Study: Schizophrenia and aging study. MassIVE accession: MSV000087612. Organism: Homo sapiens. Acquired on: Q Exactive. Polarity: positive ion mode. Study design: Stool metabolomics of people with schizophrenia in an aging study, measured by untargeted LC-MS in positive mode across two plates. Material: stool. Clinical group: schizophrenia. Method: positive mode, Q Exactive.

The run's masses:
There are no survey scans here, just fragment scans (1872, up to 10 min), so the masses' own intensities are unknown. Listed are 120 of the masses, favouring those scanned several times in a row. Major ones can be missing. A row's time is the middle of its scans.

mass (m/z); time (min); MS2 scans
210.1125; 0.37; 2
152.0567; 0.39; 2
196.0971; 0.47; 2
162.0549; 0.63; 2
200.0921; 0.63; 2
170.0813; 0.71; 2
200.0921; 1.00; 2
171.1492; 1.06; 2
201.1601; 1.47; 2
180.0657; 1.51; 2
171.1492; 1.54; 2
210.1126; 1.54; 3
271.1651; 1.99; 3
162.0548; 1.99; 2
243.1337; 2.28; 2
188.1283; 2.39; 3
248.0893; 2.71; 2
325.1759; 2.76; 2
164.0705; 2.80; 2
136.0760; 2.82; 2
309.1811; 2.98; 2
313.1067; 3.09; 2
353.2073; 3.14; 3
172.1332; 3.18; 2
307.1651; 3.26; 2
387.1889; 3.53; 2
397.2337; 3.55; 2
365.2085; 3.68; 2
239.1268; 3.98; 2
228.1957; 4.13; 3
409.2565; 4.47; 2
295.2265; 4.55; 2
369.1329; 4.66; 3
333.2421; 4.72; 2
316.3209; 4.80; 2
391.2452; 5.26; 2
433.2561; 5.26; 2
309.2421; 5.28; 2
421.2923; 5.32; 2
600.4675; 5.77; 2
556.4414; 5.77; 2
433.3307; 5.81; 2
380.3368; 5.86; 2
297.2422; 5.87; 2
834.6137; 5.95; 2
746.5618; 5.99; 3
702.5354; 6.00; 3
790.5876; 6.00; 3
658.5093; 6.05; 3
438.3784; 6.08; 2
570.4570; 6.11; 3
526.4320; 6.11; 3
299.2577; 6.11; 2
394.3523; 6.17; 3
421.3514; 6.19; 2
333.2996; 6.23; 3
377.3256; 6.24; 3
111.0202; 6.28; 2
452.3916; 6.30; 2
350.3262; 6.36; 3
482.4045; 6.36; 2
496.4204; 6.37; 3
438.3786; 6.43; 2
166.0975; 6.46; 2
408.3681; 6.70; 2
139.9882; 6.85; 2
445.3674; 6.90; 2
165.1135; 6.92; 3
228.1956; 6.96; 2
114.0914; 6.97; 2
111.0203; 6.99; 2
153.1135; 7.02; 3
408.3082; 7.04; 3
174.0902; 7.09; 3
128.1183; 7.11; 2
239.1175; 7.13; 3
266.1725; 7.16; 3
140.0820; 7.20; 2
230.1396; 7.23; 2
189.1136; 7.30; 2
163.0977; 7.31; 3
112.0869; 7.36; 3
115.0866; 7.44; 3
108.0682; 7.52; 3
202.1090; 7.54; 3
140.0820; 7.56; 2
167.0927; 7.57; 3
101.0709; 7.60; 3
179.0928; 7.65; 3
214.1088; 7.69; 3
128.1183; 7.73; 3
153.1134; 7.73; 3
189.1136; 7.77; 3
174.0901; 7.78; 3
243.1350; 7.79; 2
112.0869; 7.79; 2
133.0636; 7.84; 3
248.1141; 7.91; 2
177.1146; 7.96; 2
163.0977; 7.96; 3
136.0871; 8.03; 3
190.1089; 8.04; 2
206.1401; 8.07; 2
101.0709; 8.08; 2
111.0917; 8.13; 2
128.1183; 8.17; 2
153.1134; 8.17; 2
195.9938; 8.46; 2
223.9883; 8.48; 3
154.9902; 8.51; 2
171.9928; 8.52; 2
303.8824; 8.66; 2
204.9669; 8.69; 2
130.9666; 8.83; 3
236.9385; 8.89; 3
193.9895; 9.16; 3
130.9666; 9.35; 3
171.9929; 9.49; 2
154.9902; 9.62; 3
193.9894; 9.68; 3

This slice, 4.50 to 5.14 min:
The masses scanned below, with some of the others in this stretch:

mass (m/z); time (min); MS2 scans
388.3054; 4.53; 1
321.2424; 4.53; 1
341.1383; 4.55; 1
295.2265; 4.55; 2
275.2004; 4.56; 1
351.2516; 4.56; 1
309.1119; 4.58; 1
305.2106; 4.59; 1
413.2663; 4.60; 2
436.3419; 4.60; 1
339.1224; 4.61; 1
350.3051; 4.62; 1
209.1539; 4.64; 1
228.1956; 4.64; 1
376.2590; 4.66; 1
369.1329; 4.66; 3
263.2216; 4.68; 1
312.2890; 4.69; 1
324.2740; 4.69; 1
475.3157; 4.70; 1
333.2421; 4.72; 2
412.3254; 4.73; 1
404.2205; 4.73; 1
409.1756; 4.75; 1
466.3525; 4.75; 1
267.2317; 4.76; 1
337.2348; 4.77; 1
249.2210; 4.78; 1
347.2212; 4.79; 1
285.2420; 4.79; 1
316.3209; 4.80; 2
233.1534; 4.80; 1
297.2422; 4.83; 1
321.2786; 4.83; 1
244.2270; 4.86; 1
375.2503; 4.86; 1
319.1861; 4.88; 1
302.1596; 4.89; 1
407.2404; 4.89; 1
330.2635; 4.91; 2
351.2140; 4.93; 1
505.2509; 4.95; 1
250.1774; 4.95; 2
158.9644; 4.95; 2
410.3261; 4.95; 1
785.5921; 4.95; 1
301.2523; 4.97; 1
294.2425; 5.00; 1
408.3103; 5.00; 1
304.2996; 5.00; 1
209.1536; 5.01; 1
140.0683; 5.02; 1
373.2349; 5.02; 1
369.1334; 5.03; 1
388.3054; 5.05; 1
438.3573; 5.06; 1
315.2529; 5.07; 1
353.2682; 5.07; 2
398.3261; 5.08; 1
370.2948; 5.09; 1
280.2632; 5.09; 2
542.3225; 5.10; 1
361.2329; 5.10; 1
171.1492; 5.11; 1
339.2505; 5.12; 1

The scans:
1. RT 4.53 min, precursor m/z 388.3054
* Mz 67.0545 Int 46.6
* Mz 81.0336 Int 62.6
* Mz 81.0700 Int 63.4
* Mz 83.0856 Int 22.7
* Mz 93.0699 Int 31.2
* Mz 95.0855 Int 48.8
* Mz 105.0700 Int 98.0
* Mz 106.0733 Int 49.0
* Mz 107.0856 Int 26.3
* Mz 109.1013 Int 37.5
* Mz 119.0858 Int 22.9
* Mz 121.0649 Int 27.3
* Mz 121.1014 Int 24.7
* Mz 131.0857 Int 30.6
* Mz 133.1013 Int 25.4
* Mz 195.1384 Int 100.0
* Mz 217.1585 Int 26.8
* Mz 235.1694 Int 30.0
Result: Likely formula C21H38O5 ([M+NH4]+, ion C21H42NO5+). Estimated probability 0.94. Likely class: Fatty Acyls.
Peaks:
- 67.0545 C5H7+
- 81.0336 C5H5O+
- 81.0700 C6H9+
- 83.0856 C6H11+
- 93.0699 C7H9+
- 95.0855 C7H11+
- 105.0700 C8H9+
- 107.0856 C8H11+
- 109.1013 C8H13+
- 119.0858 C9H11+
- 121.0649 C8H9O+
- 121.1014 C9H13+
- 131.0857 C10H11+
- 133.1013 C10H13+
- 195.1384 C12H19O2+

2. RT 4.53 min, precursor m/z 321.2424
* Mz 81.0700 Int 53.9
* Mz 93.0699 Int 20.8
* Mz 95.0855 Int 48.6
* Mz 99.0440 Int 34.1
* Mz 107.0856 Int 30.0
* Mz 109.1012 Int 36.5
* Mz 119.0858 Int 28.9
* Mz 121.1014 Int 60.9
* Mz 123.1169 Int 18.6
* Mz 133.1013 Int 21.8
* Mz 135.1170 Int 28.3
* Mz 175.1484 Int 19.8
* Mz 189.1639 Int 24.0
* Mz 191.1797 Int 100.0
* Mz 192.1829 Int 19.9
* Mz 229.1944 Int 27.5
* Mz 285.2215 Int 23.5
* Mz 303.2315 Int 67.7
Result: Likely formula C20H32O3 ([M+H]+, ion C20H33O3+). Estimated probability 0.82.
Peaks:
- 81.0700 C6H9+
- 93.0699 C7H9+
- 95.0855 C7H11+
- 99.0440 C5H7O2+
- 107.0856 C8H11+
- 109.1012 C8H13+
- 119.0858 C9H11+
- 121.1014 C9H13+
- 123.1169 C9H15+
- 133.1013 C10H13+
- 135.1170 C10H15+
- 175.1484 C13H19+
- 189.1639 C14H21+
- 191.1797 C14H23+
- 229.1944 C17H25+
- 285.2215 C20H29O+
- 303.2315 C20H31O2+

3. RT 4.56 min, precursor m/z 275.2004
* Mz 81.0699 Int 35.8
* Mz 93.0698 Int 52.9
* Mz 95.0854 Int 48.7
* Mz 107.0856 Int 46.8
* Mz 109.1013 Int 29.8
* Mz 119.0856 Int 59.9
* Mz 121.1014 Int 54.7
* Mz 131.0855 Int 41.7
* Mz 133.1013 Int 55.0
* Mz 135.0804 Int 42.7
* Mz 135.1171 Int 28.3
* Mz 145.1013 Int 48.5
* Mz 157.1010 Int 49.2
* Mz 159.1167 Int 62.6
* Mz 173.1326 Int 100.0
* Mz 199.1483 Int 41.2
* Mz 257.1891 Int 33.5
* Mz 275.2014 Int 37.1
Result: Ion formula C18H27O2+; adduct and structure open. Estimated probability 1.00. Likely class: Prenol lipids.
Peaks:
- 81.0699 C6H9+
- 93.0698 C7H9+
- 95.0854 C7H11+
- 107.0856 C8H11+
- 109.1013 C8H13+
- 119.0856 C9H11+
- 121.1014 C9H13+
- 131.0855 C10H11+
- 133.1013 C10H13+
- 135.0804 C9H11O+
- 135.1171 C10H15+
- 145.1013 C11H13+
- 157.1010 C12H13+
- 159.1167 C12H15+
- 173.1326 C13H17+
- 199.1483 C15H19+
- 257.1891 C18H25O+
- 275.2014 C18H27O2+ (precursor)

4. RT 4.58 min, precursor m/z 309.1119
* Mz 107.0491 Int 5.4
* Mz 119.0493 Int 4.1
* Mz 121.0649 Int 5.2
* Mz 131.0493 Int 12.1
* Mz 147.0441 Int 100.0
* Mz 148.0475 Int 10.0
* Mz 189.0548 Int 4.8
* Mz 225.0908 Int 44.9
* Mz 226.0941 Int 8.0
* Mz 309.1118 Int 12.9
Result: Putatively Bisdemethoxycurcumin (C19H16O4, [M+H]+): O=C(C=Cc1ccc(O)cc1)CC(=O)C=Cc1ccc(O)cc1 The spectrum does not separate it from 5-hydroxy-1,7-bis(4-hydroxyphenyl)hepta-1,4,6-trien-3-one (O=C(C=Cc1ccc(O)cc1)C=C(O)C=Cc1ccc(O)cc1). (Phenylpropanoids and polyketides > Diarylheptanoids).
Peaks:
- 107.0491 C7H7O+
- 119.0493 C8H7O+
- 121.0649 C8H9O+
- 131.0493 C9H7O+
- 147.0441 C9H7O2+
- 189.0548 C11H9O3+
- 225.0908 C15H13O2+
- 309.1118 C19H17O4+ (precursor)

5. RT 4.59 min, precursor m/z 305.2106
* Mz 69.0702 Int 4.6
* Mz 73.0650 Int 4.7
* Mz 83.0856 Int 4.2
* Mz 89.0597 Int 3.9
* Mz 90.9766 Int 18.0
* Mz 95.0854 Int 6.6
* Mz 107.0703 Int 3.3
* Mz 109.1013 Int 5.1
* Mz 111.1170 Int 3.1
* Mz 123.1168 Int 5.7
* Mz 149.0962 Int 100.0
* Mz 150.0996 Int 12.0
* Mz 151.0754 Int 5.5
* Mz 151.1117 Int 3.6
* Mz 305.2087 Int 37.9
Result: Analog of 5'-Carboxy-alpha-chromanol (Cc1c(C)c2c(c(C)c1O)CCC(C)(CCCC(C)C(=O)O)O2); mass difference -15.9949, -O. 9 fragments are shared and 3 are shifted. Formula C19H28O3, [M+H]+. The formula is firmer than the structure.
Peaks:
- 69.0702 C5H9+
- 83.0856 C6H11+
- 95.0854 C7H11+
- 109.1013 C8H13+
- 123.1168 C9H15+
- 149.0962 C10H13O+
- 151.1117 C10H15O+
- 305.2087 C19H29O3+ (precursor)

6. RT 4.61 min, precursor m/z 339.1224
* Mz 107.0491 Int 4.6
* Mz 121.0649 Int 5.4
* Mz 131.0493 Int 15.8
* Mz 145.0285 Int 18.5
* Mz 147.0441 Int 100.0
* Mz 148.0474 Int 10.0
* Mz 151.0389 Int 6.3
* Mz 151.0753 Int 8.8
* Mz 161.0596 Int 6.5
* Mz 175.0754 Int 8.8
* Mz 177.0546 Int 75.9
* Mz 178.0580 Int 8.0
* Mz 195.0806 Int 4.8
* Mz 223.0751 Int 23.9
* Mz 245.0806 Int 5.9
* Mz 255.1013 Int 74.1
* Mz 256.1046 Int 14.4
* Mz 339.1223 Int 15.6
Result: [M+H]+ of Demethoxycurcumin (C20H18O5); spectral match. COc1cc(C=CC(=O)CC(=O)C=Cc2ccc(O)cc2)ccc1O Isomers are not excluded. Compound class: Phenylpropanoids and polyketides / Diarylheptanoids.
Peaks:
- 121.0649 C8H9O+ from *C=Cc1ccc(O)cc1
- 131.0493 C9H7O+
- 145.0285 C9H5O2+
- 147.0441 C9H7O2+ coumaroyl acylium
- 151.0389 C8H7O3+
- 151.0753 C9H11O2+
- 161.0596 C10H9O2+ from *CC(=O)C=Cc1ccc(O)cc1
- 175.0754 C11H11O2+
- 177.0546 C10H9O3+ feruloyl acylium
- 195.0806 C14H11O+
- 223.0751 C15H11O2+
- 245.0806 C14H13O4+ from *C=CC(=O)CC(=O)C=Cc1ccc(O)c(OC)c1
- 255.1013 C16H15O3+
- 339.1223 C20H19O5+ (precursor)

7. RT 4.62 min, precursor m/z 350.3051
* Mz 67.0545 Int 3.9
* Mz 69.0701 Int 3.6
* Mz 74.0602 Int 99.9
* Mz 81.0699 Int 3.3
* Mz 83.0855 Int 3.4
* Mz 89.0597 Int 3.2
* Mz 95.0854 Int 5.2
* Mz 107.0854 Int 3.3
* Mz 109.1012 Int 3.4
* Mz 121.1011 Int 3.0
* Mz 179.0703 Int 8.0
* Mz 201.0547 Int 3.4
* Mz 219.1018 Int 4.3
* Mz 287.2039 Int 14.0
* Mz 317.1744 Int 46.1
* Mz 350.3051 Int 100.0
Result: Ion formula C22H40NO2+; adduct and structure open. Estimated probability 0.99.
Peaks:
- 74.0602 C3H8NO+
- 95.0854 C7H11+
- 350.3051 C22H40NO2+ (precursor)

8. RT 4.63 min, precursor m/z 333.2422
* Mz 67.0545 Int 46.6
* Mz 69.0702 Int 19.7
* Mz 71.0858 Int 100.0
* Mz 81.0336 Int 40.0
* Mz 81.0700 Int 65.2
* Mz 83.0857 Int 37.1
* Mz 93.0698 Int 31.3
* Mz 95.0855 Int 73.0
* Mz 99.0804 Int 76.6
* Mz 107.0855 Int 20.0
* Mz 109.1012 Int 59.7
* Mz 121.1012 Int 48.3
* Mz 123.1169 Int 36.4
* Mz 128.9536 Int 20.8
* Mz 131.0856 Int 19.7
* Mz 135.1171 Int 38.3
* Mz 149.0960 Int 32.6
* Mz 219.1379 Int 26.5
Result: Ion formula C21H33O3+; adduct and structure open. Estimated probability 0.98.
Peaks:
- 67.0545 C5H7+
- 69.0702 C5H9+
- 71.0858 C5H11+
- 81.0336 C5H5O+
- 81.0700 C6H9+
- 83.0857 C6H11+
- 93.0698 C7H9+
- 95.0855 C7H11+
- 99.0804 C6H11O+
- 107.0855 C8H11+
- 109.1012 C8H13+
- 121.1012 C9H13+
- 123.1169 C9H15+
- 131.0856 C10H11+
- 135.1171 C10H15+
- 149.0960 C10H13O+
- 219.1379 C14H19O2+

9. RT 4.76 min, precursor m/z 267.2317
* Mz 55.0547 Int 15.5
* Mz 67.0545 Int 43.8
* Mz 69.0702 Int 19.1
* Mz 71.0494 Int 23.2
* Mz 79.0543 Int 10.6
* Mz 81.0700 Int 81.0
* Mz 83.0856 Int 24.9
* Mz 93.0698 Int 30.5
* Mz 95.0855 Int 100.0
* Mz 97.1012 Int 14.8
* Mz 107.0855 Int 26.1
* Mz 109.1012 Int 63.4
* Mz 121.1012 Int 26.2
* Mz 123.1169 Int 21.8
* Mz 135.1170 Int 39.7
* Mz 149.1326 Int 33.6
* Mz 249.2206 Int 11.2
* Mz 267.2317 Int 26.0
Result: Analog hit: FA 18:2;O | [M+H-H2O]+ | delta -12.0000 | -C. (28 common, 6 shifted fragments) That gives C17H31O2+. The link is tentative.
Peaks:
- 55.0547 C4H7+
- 67.0545 C5H7+
- 69.0702 C5H9+
- 71.0494 C4H7O+
- 79.0543 C6H7+
- 81.0700 C6H9+
- 83.0856 C6H11+
- 93.0698 C7H9+
- 95.0855 C7H11+
- 97.1012 C7H13+
- 107.0855 C8H11+
- 109.1012 C8H13+
- 121.1012 C9H13+
- 123.1169 C9H15+
- 135.1170 C10H15+
- 149.1326 C11H17+
- 249.2206 C17H29O+
- 267.2317 C17H31O2+ (precursor)

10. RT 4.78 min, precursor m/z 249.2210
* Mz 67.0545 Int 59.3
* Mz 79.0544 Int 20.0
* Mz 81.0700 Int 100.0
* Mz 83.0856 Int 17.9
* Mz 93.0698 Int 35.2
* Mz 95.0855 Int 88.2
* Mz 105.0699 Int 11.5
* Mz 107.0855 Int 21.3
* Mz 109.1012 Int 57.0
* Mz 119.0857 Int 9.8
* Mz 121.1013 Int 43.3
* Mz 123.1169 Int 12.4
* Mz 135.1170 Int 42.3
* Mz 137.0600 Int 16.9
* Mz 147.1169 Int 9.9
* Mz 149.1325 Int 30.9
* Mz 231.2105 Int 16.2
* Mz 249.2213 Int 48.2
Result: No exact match. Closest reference: FA 16:1 ([M+H-H2O]+ 237.2213), shifted by +12.0000 (+C). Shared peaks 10, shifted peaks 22. Ion formula C17H29O+. The formula is firmer than the structure.
Peaks:
- 67.0545 C5H7+
- 79.0544 C6H7+
- 81.0700 C6H9+
- 83.0856 C6H11+
- 93.0698 C7H9+
- 95.0855 C7H11+
- 105.0699 C8H9+
- 107.0855 C8H11+
- 109.1012 C8H13+
- 119.0857 C9H11+
- 121.1013 C9H13+
- 123.1169 C9H15+
- 135.1170 C10H15+
- 147.1169 C11H15+
- 149.1325 C11H17+
- 231.2105 C17H27+
- 249.2213 C17H29O+ (precursor)

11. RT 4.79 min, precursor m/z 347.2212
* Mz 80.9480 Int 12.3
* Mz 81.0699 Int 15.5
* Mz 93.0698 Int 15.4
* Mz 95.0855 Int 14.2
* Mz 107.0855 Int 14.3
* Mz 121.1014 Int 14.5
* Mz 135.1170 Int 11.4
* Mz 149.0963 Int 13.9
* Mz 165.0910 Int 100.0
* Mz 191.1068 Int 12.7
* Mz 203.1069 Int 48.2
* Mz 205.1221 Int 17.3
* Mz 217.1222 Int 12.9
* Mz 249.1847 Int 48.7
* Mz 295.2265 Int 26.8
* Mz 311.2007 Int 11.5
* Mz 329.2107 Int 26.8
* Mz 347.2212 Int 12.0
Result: Ion formula C21H31O4+; adduct and structure open. Estimated probability 1.00.
Peaks:
- 81.0699 C6H9+
- 93.0698 C7H9+
- 95.0855 C7H11+
- 107.0855 C8H11+
- 121.1014 C9H13+
- 135.1170 C10H15+
- 149.0963 C10H13O+
- 165.0910 C10H13O2+
- 191.1068 C12H15O2+
- 203.1069 C13H15O2+
- 205.1221 C13H17O2+
- 217.1222 C14H17O2+
- 249.1847 C16H25O2+
- 311.2007 C21H27O2+
- 329.2107 C21H29O3+
- 347.2212 C21H31O4+ (precursor)

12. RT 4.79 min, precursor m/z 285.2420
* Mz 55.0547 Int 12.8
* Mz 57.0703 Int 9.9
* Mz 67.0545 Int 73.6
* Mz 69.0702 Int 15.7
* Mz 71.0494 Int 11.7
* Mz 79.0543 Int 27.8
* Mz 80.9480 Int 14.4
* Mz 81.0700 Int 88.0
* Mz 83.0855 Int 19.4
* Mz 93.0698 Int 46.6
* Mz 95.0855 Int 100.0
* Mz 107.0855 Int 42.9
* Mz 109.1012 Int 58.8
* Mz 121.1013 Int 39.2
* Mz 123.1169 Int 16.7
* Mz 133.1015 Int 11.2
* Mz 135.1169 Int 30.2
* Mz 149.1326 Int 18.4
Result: Ion formula C17H33O3+; adduct and structure open. Estimated probability 0.99.
Peaks:
- 55.0547 C4H7+
- 57.0703 C4H9+
- 67.0545 C5H7+
- 69.0702 C5H9+
- 71.0494 C4H7O+
- 79.0543 C6H7+
- 81.0700 C6H9+
- 83.0855 C6H11+
- 93.0698 C7H9+
- 95.0855 C7H11+
- 107.0855 C8H11+
- 109.1012 C8H13+
- 121.1013 C9H13+
- 123.1169 C9H15+
- 133.1015 C10H13+
- 135.1169 C10H15+
- 149.1326 C11H17+

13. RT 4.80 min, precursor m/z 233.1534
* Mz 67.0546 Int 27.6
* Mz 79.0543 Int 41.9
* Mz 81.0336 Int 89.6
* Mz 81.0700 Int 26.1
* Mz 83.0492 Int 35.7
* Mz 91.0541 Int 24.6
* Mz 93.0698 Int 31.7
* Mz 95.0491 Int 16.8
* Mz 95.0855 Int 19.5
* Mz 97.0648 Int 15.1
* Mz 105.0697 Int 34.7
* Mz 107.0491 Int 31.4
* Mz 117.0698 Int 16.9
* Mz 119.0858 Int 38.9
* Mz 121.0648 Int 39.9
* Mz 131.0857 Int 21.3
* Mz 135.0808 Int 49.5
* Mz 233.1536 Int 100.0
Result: Ion formula C15H21O2+; adduct and structure open. Estimated probability 1.00.
Peaks:
- 67.0546 C5H7+
- 79.0543 C6H7+
- 81.0336 C5H5O+
- 81.0700 C6H9+
- 83.0492 C5H7O+
- 91.0541 C7H7+
- 93.0698 C7H9+
- 95.0491 C6H7O+
- 95.0855 C7H11+
- 97.0648 C6H9O+
- 105.0697 C8H9+
- 107.0491 C7H7O+
- 117.0698 C9H9+
- 119.0858 C9H11+
- 121.0648 C8H9O+
- 131.0857 C10H11+
- 135.0808 C9H11O+
- 233.1536 C15H21O2+ (precursor)

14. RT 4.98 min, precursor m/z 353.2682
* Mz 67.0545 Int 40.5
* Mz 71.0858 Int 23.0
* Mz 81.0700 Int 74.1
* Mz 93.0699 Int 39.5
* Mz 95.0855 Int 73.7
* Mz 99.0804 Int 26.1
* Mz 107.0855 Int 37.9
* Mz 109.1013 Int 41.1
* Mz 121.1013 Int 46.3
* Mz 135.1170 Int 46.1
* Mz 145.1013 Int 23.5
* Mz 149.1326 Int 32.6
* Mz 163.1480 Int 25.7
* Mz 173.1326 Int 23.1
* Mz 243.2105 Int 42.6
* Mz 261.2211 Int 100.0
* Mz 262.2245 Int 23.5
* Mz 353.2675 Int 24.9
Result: [M+H]+ of MG 18:3, C21H36O4. Estimated probability 0.93.
Peaks:
- 67.0545 C5H7+
- 71.0858 C5H11+
- 81.0700 C6H9+
- 93.0699 C7H9+
- 95.0855 C7H11+
- 99.0804 C6H11O+
- 107.0855 C8H11+
- 109.1013 C8H13+
- 121.1013 C9H13+
- 135.1170 C10H15+
- 145.1013 C11H13+
- 149.1326 C11H17+
- 163.1480 C12H19+
- 173.1326 C13H17+
- 243.2105 C18H27+
- 261.2211 C18H29O+
- 353.2675 C21H37O4+ (precursor)

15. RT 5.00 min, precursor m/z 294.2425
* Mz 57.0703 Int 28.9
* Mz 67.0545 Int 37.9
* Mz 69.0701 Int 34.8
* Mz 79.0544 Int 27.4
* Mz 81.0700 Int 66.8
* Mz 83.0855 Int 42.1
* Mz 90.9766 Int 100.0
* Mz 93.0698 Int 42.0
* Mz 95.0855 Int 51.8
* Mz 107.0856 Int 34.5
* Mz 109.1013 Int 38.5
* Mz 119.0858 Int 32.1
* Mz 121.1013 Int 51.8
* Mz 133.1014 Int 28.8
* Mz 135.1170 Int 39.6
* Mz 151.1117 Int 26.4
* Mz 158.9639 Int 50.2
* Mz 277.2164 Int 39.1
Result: Tentative composition C18H32NO2+. Estimated probability 0.59.
Peaks:
- 57.0703 C4H9+
- 67.0545 C5H7+
- 69.0701 C5H9+
- 79.0544 C6H7+
- 81.0700 C6H9+
- 83.0855 C6H11+
- 93.0698 C7H9+
- 95.0855 C7H11+
- 107.0856 C8H11+
- 109.1013 C8H13+
- 119.0858 C9H11+
- 121.1013 C9H13+
- 133.1014 C10H13+
- 135.1170 C10H15+
- 151.1117 C10H15O+
- 277.2164 C18H29O2+

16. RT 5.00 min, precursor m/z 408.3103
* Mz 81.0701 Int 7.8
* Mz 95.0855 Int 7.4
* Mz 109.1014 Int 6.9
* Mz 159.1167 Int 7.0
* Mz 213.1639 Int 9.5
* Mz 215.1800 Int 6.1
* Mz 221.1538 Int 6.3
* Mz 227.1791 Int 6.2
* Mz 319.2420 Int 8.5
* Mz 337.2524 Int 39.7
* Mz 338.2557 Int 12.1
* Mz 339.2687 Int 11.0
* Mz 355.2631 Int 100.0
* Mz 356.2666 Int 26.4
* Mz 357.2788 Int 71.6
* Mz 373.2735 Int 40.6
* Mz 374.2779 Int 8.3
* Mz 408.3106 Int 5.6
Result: [M+NH4]+ of C24H38O4; a weak lead is 7alpha-hydroxy-3-oxo-5beta-cholan-24-oate, CC(CCC(=O)O)C1CCC2C3C(O)CC4CC(=O)CCC4(C)C3CCC12C or something close to it. Estimated probability 0.68. Likely class: Steroids and steroid derivatives.
Peaks:
- 81.0701 C6H9+
- 95.0855 C7H11+
- 109.1014 C8H13+
- 159.1167 C12H15+
- 213.1639 C16H21+
- 215.1800 C16H23+
- 221.1538 C14H21O2+
- 319.2420 C24H31+
- 337.2524 C24H33O+
- 355.2631 C24H35O2+
- 373.2735 C24H37O3+
- 408.3106 C24H42NO4+ (precursor)
Structure candidates for C24H38O4 [M+NH4]+, most likely first:
- 7alpha-hydroxy-3-oxo-5beta-cholan-24-oate, CC(CCC(=O)O)C1CCC2C3C(O)CC4CC(=O)CCC4(C)C3CCC12C, p=0.41
- 12alpha-hydroxy-3-oxo-5beta-cholan-24-oate, CC(CCC(=O)O)C1CCC2C3CCC4CC(=O)CCC4(C)C3CC(O)C12C, p=0.24
- 3beta-Hydroxy-11-oxo-5beta-cholan-24-oic Acid, CC(CCC(=O)O)C1CCC2C3CCC4CC(O)CCC4(C)C3C(=O)CC12C, p=0.06
- CC(CCC(=O)O)C1CCC2C3CC(=O)C4CC(O)CCC4(C)C3CCC12C, p=0.05
- not listed, p=0.24

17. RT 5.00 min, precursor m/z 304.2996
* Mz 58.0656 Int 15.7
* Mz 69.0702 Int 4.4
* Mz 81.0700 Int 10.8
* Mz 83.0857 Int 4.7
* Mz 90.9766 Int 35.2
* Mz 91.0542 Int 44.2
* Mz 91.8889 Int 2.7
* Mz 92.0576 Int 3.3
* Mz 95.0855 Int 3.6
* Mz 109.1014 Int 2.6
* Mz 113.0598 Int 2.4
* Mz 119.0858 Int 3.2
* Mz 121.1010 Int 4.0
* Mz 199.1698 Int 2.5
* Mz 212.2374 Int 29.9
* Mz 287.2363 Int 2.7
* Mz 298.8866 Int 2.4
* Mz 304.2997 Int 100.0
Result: [M]+ of C21H38N; probably Benzododecinium, CCCCCCCCCCCC[N+](C)(C)Cc1ccccc1 or a near isomer. Estimated probability 0.87. Likely class: Benzene and substituted derivatives.
Peaks:
- 58.0656 C3H8N+
- 69.0702 C5H9+
- 81.0700 C6H9+
- 83.0857 C6H11+
- 91.0542 C7H7+
- 95.0855 C7H11+
- 109.1014 C8H13+
- 119.0858 C9H11+
- 121.1010 C9H13+
- 212.2374 C14H30N+
- 304.2997 C21H38N+ (precursor)

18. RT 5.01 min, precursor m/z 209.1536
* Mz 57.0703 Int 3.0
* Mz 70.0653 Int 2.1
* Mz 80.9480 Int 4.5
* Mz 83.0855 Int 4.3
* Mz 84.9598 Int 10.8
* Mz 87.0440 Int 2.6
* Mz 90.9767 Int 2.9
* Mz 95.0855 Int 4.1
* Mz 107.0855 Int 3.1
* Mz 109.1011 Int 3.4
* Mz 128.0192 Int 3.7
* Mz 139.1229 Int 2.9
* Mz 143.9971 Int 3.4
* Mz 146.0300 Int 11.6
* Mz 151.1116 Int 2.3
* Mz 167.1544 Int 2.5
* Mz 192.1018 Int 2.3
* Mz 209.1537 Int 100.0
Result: By mass alone: 167.1544 C10H19N2+, 151.1116 C10H15O+, 139.1229 C8H15N2+, 109.1011 C8H13+, 107.0855 C8H11+, 95.0855 C7H11+, 87.0440 C4H7O2+, 83.0855 C6H11+, 57.0703 C4H9+.

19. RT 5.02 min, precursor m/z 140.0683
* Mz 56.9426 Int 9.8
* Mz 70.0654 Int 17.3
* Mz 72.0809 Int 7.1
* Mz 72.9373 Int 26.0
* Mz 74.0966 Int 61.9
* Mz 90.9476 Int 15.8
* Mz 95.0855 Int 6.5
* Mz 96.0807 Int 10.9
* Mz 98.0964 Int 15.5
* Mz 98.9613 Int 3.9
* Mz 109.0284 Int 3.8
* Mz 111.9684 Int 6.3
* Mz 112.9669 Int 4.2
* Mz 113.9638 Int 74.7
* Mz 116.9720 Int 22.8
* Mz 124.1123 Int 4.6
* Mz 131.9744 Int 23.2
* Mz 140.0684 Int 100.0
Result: By mass alone: 72.0809 C4H10N+, 70.0654 C4H8N+.

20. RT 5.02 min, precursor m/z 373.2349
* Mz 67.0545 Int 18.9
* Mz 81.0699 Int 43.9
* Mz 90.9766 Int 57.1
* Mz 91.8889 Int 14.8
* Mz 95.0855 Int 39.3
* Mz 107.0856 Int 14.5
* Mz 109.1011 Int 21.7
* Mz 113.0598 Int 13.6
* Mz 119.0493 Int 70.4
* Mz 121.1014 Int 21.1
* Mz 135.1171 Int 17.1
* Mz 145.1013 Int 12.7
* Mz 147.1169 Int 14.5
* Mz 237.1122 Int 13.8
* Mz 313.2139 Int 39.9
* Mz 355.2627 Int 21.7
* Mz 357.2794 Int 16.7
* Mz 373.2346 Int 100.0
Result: Tentative composition C21H34NaO4+. Another ion of the same compound would help confirm this. Estimated probability 0.67.
Peaks:
- 67.0545 C5H7+
- 81.0699 C6H9+
- 95.0855 C7H11+
- 107.0856 C8H11+
- 109.1011 C8H13+
- 113.0598 C6H9O2+
- 119.0493 C8H7O+
- 121.1014 C9H13+
- 135.1171 C10H15+
- 145.1013 C11H13+
- 147.1169 C11H15+
- 237.1122 C13H17O4+
- 313.2139 C19H30NaO2+
- 373.2346 C21H34NaO4+ (precursor)

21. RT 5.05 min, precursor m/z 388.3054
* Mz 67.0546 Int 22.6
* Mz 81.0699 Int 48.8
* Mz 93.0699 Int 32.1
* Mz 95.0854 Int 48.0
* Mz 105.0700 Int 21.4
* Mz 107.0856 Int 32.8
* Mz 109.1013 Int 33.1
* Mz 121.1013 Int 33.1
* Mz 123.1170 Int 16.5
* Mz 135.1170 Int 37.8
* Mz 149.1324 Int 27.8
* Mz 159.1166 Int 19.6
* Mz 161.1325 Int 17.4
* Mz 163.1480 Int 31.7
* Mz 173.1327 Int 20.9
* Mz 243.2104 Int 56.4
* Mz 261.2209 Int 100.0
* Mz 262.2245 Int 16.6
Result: Ion formula C21H42NO5+; adduct and structure open. Estimated probability 1.00.
Peaks:
- 67.0546 C5H7+
- 81.0699 C6H9+
- 93.0699 C7H9+
- 95.0854 C7H11+
- 105.0700 C8H9+
- 107.0856 C8H11+
- 109.1013 C8H13+
- 121.1013 C9H13+
- 123.1170 C9H15+
- 135.1170 C10H15+
- 149.1324 C11H17+
- 159.1166 C12H15+
- 161.1325 C12H17+
- 163.1480 C12H19+
- 173.1327 C13H17+
- 243.2104 C18H27+
- 261.2209 C18H29O+

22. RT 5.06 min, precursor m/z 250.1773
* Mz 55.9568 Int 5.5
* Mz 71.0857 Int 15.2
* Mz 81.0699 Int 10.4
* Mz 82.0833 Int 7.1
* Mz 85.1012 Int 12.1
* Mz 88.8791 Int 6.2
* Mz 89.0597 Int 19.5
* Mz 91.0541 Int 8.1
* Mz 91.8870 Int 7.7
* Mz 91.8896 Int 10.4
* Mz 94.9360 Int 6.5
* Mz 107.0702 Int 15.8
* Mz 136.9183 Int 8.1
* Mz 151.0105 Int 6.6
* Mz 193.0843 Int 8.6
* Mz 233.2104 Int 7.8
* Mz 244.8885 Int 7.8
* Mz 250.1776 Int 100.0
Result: Ion formula C13H25NNaO2+; adduct and structure open. Another ion of the same compound would help confirm this.

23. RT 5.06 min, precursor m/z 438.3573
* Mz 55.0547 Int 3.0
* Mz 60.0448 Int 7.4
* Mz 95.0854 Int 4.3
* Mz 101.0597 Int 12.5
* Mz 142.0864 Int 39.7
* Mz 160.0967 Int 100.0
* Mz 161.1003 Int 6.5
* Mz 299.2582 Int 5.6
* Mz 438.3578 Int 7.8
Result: Likely formula C26H47NO4 ([M+H]+, ion C26H48NO4+). Estimated probability 0.71.
Peaks:
- 60.0448 C2H6NO+
- 95.0854 C7H11+
- 101.0597 C5H9O2+
- 142.0864 C7H12NO2+
- 160.0967 C7H14NO3+
- 299.2582 C18H35O3+
- 438.3578 C26H48NO4+ (precursor)

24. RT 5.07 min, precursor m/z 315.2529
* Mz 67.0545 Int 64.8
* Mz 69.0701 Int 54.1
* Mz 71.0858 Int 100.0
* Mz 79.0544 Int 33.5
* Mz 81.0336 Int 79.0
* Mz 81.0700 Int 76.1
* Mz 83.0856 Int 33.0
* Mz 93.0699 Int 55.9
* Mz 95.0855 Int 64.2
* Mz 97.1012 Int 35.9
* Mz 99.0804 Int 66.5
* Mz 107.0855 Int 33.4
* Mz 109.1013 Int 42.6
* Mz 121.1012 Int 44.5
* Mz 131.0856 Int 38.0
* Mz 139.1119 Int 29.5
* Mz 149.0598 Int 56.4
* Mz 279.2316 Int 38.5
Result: A weak lead: FA 18:1;O2, C18H34O4, [M+H]+. Estimated probability 0.51.
Peaks:
- 67.0545 C5H7+
- 69.0701 C5H9+
- 71.0858 C5H11+
- 79.0544 C6H7+
- 81.0336 C5H5O+
- 81.0700 C6H9+
- 83.0856 C6H11+
- 93.0699 C7H9+
- 95.0855 C7H11+
- 97.1012 C7H13+
- 99.0804 C6H11O+
- 107.0855 C8H11+
- 109.1013 C8H13+
- 121.1012 C9H13+
- 131.0856 C10H11+
- 139.1119 C9H15O+
- 279.2316 C18H31O2+

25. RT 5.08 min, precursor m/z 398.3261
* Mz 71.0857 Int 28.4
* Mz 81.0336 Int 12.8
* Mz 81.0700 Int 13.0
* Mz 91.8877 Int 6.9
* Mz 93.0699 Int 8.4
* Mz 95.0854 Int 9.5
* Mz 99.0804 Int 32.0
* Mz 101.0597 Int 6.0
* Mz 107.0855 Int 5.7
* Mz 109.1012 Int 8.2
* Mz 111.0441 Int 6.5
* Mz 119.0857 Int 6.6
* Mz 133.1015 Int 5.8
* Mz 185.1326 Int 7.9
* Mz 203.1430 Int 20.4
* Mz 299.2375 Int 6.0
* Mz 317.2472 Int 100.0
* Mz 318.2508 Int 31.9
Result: Likely formula C23H40O4 ([M+NH4]+, ion C23H44NO4+). Estimated probability 0.85.
Peaks:
- 71.0857 C5H11+
- 81.0336 C5H5O+
- 81.0700 C6H9+
- 93.0699 C7H9+
- 95.0854 C7H11+
- 99.0804 C6H11O+
- 101.0597 C5H9O2+
- 107.0855 C8H11+
- 109.1012 C8H13+
- 111.0441 C6H7O2+
- 119.0857 C9H11+
- 133.1015 C10H13+
- 185.1326 C14H17+
- 203.1430 C14H19O+
- 299.2375 C21H31O+
- 317.2472 C21H33O2+

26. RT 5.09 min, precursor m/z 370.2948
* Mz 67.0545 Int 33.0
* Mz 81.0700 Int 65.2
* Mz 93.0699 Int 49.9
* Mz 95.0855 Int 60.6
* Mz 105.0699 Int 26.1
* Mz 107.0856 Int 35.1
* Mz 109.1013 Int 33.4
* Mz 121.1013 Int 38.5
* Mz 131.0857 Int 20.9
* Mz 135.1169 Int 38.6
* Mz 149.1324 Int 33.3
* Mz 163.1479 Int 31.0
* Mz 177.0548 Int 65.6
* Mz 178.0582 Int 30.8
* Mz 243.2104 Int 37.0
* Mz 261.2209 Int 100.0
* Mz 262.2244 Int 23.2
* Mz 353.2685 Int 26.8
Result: Elutes with scan 14, and together they fit one molecule, C21H36O4, as [M+H]+ there and [M+NH4]+ here. Likely the lipid MG 18:3 (C21H36O4, [M+NH4]+). Estimated probability 0.85.
Peaks:
- 67.0545 C5H7+
- 81.0700 C6H9+
- 93.0699 C7H9+
- 95.0855 C7H11+
- 105.0699 C8H9+
- 107.0856 C8H11+
- 109.1013 C8H13+
- 121.1013 C9H13+
- 131.0857 C10H11+
- 135.1169 C10H15+
- 149.1324 C11H17+
- 163.1479 C12H19+
- 243.2104 C18H27+
- 261.2209 C18H29O+
- 353.2685 C21H37O4+

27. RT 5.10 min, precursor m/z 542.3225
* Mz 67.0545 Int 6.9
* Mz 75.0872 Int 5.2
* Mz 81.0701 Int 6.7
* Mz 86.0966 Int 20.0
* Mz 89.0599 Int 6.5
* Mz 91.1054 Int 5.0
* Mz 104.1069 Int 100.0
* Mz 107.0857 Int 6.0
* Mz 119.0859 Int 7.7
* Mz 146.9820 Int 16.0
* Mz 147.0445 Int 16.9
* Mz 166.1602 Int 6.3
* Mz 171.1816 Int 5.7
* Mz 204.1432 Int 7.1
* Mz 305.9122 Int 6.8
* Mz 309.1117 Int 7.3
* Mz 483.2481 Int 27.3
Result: Likely formula C26H50NO7P ([M+Na]+, ion C26H50NNaO7P+). Estimated probability 0.94. Likely class: Glycerophospholipids.
Peaks:
- 67.0545 C5H7+
- 81.0701 C6H9+
- 86.0966 C5H12N+
- 104.1069 C5H14NO+
- 107.0857 C8H11+
- 119.0859 C9H11+
- 146.9820 C2H5NaO4P+
- 147.0445 C9H7O2+
- 483.2481 C23H41NaO7P+

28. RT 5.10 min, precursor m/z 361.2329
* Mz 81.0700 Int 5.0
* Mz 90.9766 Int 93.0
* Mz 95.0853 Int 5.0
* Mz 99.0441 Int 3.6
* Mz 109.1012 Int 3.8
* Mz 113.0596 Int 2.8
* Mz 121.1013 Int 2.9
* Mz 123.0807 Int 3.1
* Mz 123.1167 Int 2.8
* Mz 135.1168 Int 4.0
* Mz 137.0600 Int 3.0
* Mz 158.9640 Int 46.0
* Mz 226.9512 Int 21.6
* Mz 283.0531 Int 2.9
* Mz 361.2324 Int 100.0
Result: By mass alone: 95.0853 C7H11+, 81.0700 C6H9+.

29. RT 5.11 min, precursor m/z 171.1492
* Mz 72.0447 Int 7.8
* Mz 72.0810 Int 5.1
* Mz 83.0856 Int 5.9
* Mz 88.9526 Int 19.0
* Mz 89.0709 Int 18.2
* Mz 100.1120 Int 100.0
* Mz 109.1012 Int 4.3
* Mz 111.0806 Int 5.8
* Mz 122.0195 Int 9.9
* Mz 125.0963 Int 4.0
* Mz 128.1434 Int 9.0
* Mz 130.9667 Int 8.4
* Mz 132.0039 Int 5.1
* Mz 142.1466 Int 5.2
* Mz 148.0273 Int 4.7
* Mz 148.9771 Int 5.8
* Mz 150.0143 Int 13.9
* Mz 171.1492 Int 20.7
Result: Likely formula C9H18N2O ([M+H]+, ion C9H19N2O+). Estimated probability 0.85.
Peaks:
- 72.0447 C3H6NO+
- 72.0810 C4H10N+
- 83.0856 C6H11+
- 89.0709 C3H9N2O+
- 100.1120 C6H14N+
- 109.1012 C8H13+
- 111.0806 C7H11O+
- 128.1434 C8H18N+
- 171.1492 C9H19N2O+ (precursor)

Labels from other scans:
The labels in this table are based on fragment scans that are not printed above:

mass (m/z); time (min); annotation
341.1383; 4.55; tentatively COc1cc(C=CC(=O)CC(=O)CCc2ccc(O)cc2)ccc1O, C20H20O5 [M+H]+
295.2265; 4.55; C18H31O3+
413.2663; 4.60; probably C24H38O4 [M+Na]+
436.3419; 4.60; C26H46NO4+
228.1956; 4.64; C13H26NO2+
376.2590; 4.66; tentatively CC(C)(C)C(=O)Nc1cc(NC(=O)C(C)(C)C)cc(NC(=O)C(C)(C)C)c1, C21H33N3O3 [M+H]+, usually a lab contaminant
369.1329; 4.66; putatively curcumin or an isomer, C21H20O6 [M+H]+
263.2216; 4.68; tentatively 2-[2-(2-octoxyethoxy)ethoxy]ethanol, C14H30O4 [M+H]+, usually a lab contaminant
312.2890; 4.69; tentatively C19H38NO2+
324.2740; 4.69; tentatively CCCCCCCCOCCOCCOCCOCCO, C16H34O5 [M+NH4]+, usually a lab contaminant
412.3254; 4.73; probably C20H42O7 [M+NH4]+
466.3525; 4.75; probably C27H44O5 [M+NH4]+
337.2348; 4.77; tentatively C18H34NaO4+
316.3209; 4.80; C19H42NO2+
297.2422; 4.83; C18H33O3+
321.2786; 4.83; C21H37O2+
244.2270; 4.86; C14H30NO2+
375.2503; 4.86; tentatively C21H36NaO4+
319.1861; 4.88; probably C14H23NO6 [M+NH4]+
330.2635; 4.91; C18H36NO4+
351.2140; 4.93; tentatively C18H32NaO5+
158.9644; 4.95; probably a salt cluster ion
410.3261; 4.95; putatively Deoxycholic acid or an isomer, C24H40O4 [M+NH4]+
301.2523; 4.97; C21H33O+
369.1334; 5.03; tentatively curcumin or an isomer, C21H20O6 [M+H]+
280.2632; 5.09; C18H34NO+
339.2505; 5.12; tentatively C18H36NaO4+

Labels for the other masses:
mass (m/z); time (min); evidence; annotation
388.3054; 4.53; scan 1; probably C21H38O5 [M+NH4]+
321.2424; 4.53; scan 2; probably C20H32O3 [M+H]+
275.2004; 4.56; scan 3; C18H27O2+
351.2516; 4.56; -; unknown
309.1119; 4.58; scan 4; putatively Bisdemethoxycurcumin or an isomer, C19H16O4 [M+H]+
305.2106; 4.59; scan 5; probably C19H28O3 [M+H]+
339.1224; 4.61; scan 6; putatively Demethoxycurcumin, C20H18O5 [M+H]+
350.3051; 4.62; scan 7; C22H40NO2+
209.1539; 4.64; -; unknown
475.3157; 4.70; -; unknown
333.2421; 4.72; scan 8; C21H33O3+
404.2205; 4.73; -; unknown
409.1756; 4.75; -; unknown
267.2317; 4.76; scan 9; C17H31O2+
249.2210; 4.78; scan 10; C17H29O+
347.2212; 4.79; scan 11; C21H31O4+
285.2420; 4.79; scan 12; C17H33O3+
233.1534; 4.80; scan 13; C15H21O2+
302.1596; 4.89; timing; probably [M+H]+ of the molecule that gives 319.1861 (C14H23NO6)
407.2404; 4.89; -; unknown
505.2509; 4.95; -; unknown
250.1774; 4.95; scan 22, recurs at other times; probably C13H25NNaO2+ (perhaps background, or a peak's tail)
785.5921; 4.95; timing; probably [2M+H]+ of the molecule that gives 410.3261 (putatively Deoxycholic acid or an isomer)
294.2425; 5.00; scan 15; tentatively C18H32NO2+
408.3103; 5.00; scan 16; tentatively 7alpha-hydroxy-3-oxo-5beta-cholan-24-oate or an isomer, C24H38O4 [M+NH4]+
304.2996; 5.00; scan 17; likely Benzododecinium or an isomer, C21H38N [M]+, usually a lab contaminant
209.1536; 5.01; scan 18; unknown
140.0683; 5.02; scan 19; unknown
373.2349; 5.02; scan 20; tentatively C21H34NaO4+
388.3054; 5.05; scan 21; C21H42NO5+
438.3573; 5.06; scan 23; probably C26H47NO4 [M+H]+
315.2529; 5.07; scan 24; tentatively FA 18:1;O2, C18H34O4 [M+H]+
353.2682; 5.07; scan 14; MG 18:3, C21H36O4 [M+H]+
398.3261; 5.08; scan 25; probably C23H40O4 [M+NH4]+
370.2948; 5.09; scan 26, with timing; probably [M+NH4]+ of the molecule that gives 353.2682 (MG 18:3)
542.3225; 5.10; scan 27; probably C26H50NO7P [M+Na]+
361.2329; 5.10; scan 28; unknown
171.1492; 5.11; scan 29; probably C9H18N2O [M+H]+

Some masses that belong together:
- At 4.88 min, 2 masses probably come from one molecule, C14H23NO6: 319.1861 [M+NH4]+ and 302.1596 [M+H]+.
- At 4.95 min, 2 masses probably come from one molecule, putatively Deoxycholic acid or an isomer (C24H40O4): 410.3261 [M+NH4]+ and 785.5921 [2M+H]+.
- At 5.07 min, 2 masses probably come from one molecule, MG 18:3 (C21H36O4): 353.2682 [M+H]+ and 370.2948 [M+NH4]+.